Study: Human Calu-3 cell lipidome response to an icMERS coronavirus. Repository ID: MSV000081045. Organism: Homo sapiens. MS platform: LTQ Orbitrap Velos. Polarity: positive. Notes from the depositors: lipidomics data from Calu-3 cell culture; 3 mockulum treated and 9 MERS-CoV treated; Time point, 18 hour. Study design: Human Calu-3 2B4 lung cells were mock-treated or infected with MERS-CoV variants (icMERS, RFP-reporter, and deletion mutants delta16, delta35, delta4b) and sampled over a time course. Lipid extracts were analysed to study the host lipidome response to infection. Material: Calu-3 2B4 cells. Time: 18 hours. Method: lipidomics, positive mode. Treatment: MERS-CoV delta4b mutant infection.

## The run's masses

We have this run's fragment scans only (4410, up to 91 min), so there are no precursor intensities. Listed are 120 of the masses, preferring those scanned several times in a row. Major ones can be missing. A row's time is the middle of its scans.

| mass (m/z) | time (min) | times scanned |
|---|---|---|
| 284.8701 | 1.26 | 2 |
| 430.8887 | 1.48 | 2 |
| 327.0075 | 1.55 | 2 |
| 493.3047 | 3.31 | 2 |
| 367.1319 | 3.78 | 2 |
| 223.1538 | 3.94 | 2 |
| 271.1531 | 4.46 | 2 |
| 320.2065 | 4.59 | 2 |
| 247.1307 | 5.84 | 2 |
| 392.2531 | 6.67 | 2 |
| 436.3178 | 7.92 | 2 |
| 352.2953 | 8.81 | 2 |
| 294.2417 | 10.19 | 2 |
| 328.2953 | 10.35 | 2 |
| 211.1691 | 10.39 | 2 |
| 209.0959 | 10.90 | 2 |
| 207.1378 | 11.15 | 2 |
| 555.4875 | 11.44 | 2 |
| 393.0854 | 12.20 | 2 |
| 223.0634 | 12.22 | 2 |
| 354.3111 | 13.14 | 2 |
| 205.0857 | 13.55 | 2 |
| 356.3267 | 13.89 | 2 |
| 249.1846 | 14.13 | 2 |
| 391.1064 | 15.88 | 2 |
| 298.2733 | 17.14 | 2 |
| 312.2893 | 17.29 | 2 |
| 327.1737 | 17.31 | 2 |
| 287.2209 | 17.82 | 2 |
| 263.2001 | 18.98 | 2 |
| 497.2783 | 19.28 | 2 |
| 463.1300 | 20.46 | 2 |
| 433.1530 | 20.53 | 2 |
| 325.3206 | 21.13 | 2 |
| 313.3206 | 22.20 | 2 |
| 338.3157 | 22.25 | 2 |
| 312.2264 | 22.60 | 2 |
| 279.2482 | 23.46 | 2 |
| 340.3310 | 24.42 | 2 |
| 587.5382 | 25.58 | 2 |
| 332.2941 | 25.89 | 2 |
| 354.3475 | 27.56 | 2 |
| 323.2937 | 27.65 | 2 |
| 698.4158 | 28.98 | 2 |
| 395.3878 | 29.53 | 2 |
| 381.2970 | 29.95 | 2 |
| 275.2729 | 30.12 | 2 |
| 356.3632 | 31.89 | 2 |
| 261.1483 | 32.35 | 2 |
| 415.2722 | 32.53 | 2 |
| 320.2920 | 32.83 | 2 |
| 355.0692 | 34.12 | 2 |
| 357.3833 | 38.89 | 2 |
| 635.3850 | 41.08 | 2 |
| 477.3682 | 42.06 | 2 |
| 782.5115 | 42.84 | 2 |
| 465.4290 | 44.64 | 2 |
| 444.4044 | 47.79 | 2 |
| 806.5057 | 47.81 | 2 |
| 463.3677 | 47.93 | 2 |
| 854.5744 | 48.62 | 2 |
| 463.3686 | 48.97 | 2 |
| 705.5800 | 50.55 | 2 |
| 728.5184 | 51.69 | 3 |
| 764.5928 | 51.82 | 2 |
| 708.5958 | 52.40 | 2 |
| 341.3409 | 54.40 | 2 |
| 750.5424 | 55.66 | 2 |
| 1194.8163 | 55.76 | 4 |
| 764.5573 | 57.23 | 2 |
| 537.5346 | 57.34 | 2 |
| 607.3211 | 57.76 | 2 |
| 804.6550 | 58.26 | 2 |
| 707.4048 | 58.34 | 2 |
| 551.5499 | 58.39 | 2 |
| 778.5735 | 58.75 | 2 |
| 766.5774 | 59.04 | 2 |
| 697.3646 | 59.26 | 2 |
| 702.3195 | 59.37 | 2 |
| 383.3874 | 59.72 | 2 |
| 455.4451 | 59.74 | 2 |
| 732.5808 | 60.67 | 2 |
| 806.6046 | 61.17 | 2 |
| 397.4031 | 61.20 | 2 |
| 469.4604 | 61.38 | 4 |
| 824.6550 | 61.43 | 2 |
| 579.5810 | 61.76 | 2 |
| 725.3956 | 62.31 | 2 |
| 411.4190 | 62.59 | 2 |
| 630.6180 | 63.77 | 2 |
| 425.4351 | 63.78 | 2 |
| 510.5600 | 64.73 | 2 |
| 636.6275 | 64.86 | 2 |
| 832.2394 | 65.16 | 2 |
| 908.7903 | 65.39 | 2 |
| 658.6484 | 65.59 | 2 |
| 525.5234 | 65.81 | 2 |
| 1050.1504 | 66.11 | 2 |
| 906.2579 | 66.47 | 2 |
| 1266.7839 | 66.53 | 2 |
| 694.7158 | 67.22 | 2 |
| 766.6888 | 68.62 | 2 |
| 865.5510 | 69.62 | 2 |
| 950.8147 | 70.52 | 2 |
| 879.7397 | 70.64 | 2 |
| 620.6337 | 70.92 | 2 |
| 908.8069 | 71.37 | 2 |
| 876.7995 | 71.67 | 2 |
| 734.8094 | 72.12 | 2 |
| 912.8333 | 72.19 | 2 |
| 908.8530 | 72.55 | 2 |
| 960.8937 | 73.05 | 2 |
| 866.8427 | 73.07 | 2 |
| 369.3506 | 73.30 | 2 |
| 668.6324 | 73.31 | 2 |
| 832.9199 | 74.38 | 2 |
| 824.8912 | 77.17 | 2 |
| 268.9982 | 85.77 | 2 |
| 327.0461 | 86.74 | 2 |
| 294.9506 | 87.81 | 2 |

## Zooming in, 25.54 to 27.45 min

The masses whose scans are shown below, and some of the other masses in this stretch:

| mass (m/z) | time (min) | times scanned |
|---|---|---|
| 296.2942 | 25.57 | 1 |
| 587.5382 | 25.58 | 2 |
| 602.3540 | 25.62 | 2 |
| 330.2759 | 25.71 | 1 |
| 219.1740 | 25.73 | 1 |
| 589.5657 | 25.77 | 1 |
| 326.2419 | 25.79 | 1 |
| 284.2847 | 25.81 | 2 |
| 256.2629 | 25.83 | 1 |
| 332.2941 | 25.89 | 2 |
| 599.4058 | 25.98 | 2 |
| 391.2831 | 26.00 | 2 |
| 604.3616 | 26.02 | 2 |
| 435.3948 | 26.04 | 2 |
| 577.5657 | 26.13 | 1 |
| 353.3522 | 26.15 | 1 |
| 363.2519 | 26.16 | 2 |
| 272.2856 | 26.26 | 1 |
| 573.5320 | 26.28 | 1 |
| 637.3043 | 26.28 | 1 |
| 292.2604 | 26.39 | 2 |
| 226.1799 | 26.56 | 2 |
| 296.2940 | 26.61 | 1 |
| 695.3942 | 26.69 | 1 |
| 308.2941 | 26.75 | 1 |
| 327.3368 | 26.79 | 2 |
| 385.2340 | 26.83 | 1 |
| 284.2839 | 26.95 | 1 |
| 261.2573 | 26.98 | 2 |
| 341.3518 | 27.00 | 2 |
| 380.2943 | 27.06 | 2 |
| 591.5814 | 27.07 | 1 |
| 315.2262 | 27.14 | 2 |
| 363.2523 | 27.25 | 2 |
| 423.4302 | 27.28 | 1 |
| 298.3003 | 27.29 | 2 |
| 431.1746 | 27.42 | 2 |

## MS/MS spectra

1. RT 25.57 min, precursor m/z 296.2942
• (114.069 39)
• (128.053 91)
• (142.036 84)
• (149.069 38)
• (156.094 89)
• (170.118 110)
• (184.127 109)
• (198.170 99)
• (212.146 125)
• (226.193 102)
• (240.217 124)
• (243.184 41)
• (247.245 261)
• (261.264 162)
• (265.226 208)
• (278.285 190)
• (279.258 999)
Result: Best ion formula, uncertain: C19H38NO+. A better scan would help confirm this. Some main peaks are unassigned, so the spectrum may be mixed.

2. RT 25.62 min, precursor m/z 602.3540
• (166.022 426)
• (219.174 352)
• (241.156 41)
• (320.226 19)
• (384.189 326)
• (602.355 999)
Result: Likely Cn1c(=O)n(Cc2cc(C(C)(C)C)c(O)c(C(C)(C)C)c2)c(=O)n(Cc2cc(C(C)(C)C)c(O)c(C(C)(C)C)c2)c1=O (C34H49N3O5, [M+Na]+). Likely class: Benzene and substituted derivatives.
Chance of each structure for C34H49N3O5 [M+Na]+: Cn1c(=O)n(Cc2cc(C(C)(C)C)c(O)c(C(C)(C)C)c2)c(=O)n(Cc2cc(C(C)(C)C)c(O)c(C(C)(C)C)c2)c1=O, p=0.77; not listed, p=0.23
Fragment ions: 602.355: C34H49N3NaO5+ precursor; 384.189: C19H27N3NaO4+; 241.156: C15H22NaO+; 219.174: C15H23O+; 166.022: C4H5N3NaO3+

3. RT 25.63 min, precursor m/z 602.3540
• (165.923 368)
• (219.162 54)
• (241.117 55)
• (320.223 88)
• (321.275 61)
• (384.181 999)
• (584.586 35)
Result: Likely Cn1c(=O)n(Cc2cc(C(C)(C)C)c(O)c(C(C)(C)C)c2)c(=O)n(Cc2cc(C(C)(C)C)c(O)c(C(C)(C)C)c2)c1=O (C34H49N3O5, [M+Na]+). Likely class: Benzene and substituted derivatives. A better scan would help confirm this.
Chance of each structure for C34H49N3O5 [M+Na]+: Cn1c(=O)n(Cc2cc(C(C)(C)C)c(O)c(C(C)(C)C)c2)c(=O)n(Cc2cc(C(C)(C)C)c(O)c(C(C)(C)C)c2)c1=O, p=0.73; not listed, p=0.27
Fragment ions: 384.181: C22H26NO5+; 321.275: C16H37N2O4+; 320.223: C19H30NO3+; 241.117: C9H18N2NaO4+

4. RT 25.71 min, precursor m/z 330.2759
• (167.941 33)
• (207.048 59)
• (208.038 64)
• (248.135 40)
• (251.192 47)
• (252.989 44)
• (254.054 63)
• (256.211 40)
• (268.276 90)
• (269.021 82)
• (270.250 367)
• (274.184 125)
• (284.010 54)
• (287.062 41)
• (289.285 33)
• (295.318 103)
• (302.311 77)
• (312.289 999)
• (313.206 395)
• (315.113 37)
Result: The ion is C20H37NNaO+. This ion alone may not settle the call.

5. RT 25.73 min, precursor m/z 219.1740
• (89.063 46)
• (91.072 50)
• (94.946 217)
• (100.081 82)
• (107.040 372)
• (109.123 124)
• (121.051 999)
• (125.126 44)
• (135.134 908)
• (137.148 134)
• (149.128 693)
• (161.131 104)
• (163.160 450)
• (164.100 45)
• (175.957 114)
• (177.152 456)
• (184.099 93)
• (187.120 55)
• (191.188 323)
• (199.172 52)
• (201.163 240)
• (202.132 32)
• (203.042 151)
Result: Best ion formula, uncertain: C15H23O+. A better scan would help confirm this. Some main peaks are unassigned, so the spectrum may be mixed.

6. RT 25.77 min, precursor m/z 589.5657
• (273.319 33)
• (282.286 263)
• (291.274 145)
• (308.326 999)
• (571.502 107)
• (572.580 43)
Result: Best ion formula, uncertain: C38H73N2O2+. A better scan would help confirm this. Some main peaks are unassigned, so the spectrum may be mixed.

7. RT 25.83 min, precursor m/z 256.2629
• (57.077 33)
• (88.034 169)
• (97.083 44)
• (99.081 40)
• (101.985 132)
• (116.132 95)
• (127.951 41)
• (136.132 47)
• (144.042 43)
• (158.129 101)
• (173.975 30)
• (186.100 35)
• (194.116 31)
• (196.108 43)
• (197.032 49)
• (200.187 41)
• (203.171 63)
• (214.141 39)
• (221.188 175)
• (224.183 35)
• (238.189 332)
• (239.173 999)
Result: Best ion formula, uncertain: C16H34NO+. A better scan would help confirm this. Some main peaks are unassigned, so the spectrum may be mixed.

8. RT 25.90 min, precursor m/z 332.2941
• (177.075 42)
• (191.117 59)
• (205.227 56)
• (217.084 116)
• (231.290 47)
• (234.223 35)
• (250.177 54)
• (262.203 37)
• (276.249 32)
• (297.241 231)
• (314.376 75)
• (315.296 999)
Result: Best ion formula, uncertain: C22H38NO+. A better scan would help confirm this. Some main peaks are unassigned, so the spectrum may be mixed.

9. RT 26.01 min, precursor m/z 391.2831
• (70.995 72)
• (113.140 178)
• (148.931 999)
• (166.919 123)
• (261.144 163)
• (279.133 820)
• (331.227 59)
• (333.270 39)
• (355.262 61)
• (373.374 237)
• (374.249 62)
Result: Best ion formula, uncertain: C24H39O4+. Some main peaks are unassigned, so the spectrum may be mixed.

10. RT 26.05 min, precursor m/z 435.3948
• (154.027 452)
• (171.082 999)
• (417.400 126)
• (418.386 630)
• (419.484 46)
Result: The ion is C27H51N2O2+. A better scan would help confirm this.

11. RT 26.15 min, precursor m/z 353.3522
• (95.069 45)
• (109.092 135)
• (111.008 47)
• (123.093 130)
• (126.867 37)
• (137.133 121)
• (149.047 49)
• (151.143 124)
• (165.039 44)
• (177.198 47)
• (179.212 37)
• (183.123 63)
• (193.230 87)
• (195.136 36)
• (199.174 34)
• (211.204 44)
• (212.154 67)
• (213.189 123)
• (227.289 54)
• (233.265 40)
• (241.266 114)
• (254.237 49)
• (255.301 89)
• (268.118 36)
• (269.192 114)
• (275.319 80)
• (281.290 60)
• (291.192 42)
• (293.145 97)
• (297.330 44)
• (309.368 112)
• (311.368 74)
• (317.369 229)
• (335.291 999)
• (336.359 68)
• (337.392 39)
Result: Best ion formula, uncertain: C22H45N2O+. A better scan would help confirm this. Some main peaks are unassigned, so the spectrum may be mixed.

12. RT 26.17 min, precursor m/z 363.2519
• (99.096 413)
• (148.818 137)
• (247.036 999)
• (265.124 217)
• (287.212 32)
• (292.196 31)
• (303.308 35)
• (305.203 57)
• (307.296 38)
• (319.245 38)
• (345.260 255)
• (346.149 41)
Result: The ion is C22H35O4+. A better scan would help confirm this. Some main peaks are unassigned, so the spectrum may be mixed.

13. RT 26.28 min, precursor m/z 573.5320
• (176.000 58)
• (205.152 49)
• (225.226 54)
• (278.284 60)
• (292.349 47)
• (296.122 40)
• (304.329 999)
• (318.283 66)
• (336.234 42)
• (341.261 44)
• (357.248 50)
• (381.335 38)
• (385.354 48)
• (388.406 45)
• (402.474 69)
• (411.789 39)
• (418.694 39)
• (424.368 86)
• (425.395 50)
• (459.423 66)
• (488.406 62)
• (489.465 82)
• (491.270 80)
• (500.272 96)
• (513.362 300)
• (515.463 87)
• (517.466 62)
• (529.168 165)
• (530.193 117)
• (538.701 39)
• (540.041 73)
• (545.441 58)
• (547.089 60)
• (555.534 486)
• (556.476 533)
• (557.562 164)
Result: The ion is C35H70N2NaO2+. This ion alone may not settle the call. Some main peaks are unassigned, so the spectrum may be mixed.

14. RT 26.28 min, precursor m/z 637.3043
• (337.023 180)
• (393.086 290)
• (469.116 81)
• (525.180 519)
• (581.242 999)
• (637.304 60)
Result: Neutral losses: C4H8 to 581.242. Ranked ion formulas (unconfirmed): C33H51O8P2+, score 0.31. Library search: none.

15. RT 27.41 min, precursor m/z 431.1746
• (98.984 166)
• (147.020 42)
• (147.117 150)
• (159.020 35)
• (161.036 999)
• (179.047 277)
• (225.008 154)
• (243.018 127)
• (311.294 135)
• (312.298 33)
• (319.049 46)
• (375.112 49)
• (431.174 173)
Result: Best ion formula, uncertain: C20H33O6P2+.
Chance of each structure for C20H32O6P2 [M+H]+: COP1OCC2(CO1)COP(Oc1ccc(C(C)(C)C)cc1C(C)(C)C)OC2 (in silico), p=0.18; not listed, p=0.82
Fragment ions: 431.174: C20H33O6P2+ precursor; 375.112: C16H25O6P2+ loss of C4H8; 319.049: C12H17O6P2+; 243.018: C6H13O6P2+; 225.008: C6H11O5P2+; 161.036: C6H10O3P+; 147.117: C11H15+; 147.020: C5H8O3P+

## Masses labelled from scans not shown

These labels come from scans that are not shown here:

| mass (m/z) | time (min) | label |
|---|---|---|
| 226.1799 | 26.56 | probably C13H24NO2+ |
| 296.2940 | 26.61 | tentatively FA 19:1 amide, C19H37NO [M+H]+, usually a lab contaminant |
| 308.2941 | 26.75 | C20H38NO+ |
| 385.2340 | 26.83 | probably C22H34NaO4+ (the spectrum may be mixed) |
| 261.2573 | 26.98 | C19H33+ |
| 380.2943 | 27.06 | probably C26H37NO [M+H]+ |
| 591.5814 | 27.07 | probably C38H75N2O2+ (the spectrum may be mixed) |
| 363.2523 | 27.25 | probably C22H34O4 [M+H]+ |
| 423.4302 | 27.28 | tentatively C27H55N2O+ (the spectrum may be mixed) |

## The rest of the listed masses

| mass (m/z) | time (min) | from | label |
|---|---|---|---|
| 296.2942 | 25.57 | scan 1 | tentatively C19H38NO+ (the spectrum may be mixed) |
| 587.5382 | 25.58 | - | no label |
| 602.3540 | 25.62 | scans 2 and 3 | likely Cn1c(=O)n(Cc2cc(C(C)(C)C)c(O)c(C(C)(C)C)c2)c(=O)n(Cc2cc(C(C)(C)C)c(O)c(C(C)(C)C)c2)c1=O, C34H49N3O5 [M+Na]+, usually a lab contaminant |
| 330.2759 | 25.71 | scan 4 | probably C20H37NNaO+ |
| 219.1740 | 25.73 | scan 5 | tentatively C15H23O+ (the spectrum may be mixed) |
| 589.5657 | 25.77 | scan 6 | tentatively C38H73N2O2+ (the spectrum may be mixed) |
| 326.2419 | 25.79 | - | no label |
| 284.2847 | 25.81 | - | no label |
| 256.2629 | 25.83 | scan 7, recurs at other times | tentatively C16H34NO+ (the spectrum may be mixed) (perhaps background, or a peak's tail) |
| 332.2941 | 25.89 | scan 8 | tentatively C22H38NO+ (the spectrum may be mixed) |
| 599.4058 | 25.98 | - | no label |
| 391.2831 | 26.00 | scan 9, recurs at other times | tentatively C24H39O4+ (the spectrum may be mixed) (perhaps background, or a peak's tail) |
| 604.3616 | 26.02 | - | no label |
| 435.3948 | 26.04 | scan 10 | probably C27H51N2O2+ |
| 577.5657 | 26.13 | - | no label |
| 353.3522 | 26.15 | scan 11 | tentatively C22H45N2O+ (the spectrum may be mixed) |
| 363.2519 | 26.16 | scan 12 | probably C22H35O4+ (the spectrum may be mixed) |
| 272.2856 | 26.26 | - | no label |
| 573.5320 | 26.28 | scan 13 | probably C35H70N2NaO2+ (the spectrum may be mixed) |
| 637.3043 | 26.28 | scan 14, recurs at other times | no label (perhaps background, or a peak's tail) |
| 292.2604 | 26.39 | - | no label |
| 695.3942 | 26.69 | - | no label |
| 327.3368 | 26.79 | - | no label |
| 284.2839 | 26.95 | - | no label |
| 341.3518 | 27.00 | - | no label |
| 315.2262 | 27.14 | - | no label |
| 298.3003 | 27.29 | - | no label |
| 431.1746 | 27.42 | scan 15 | tentatively C20H33O6P2+ |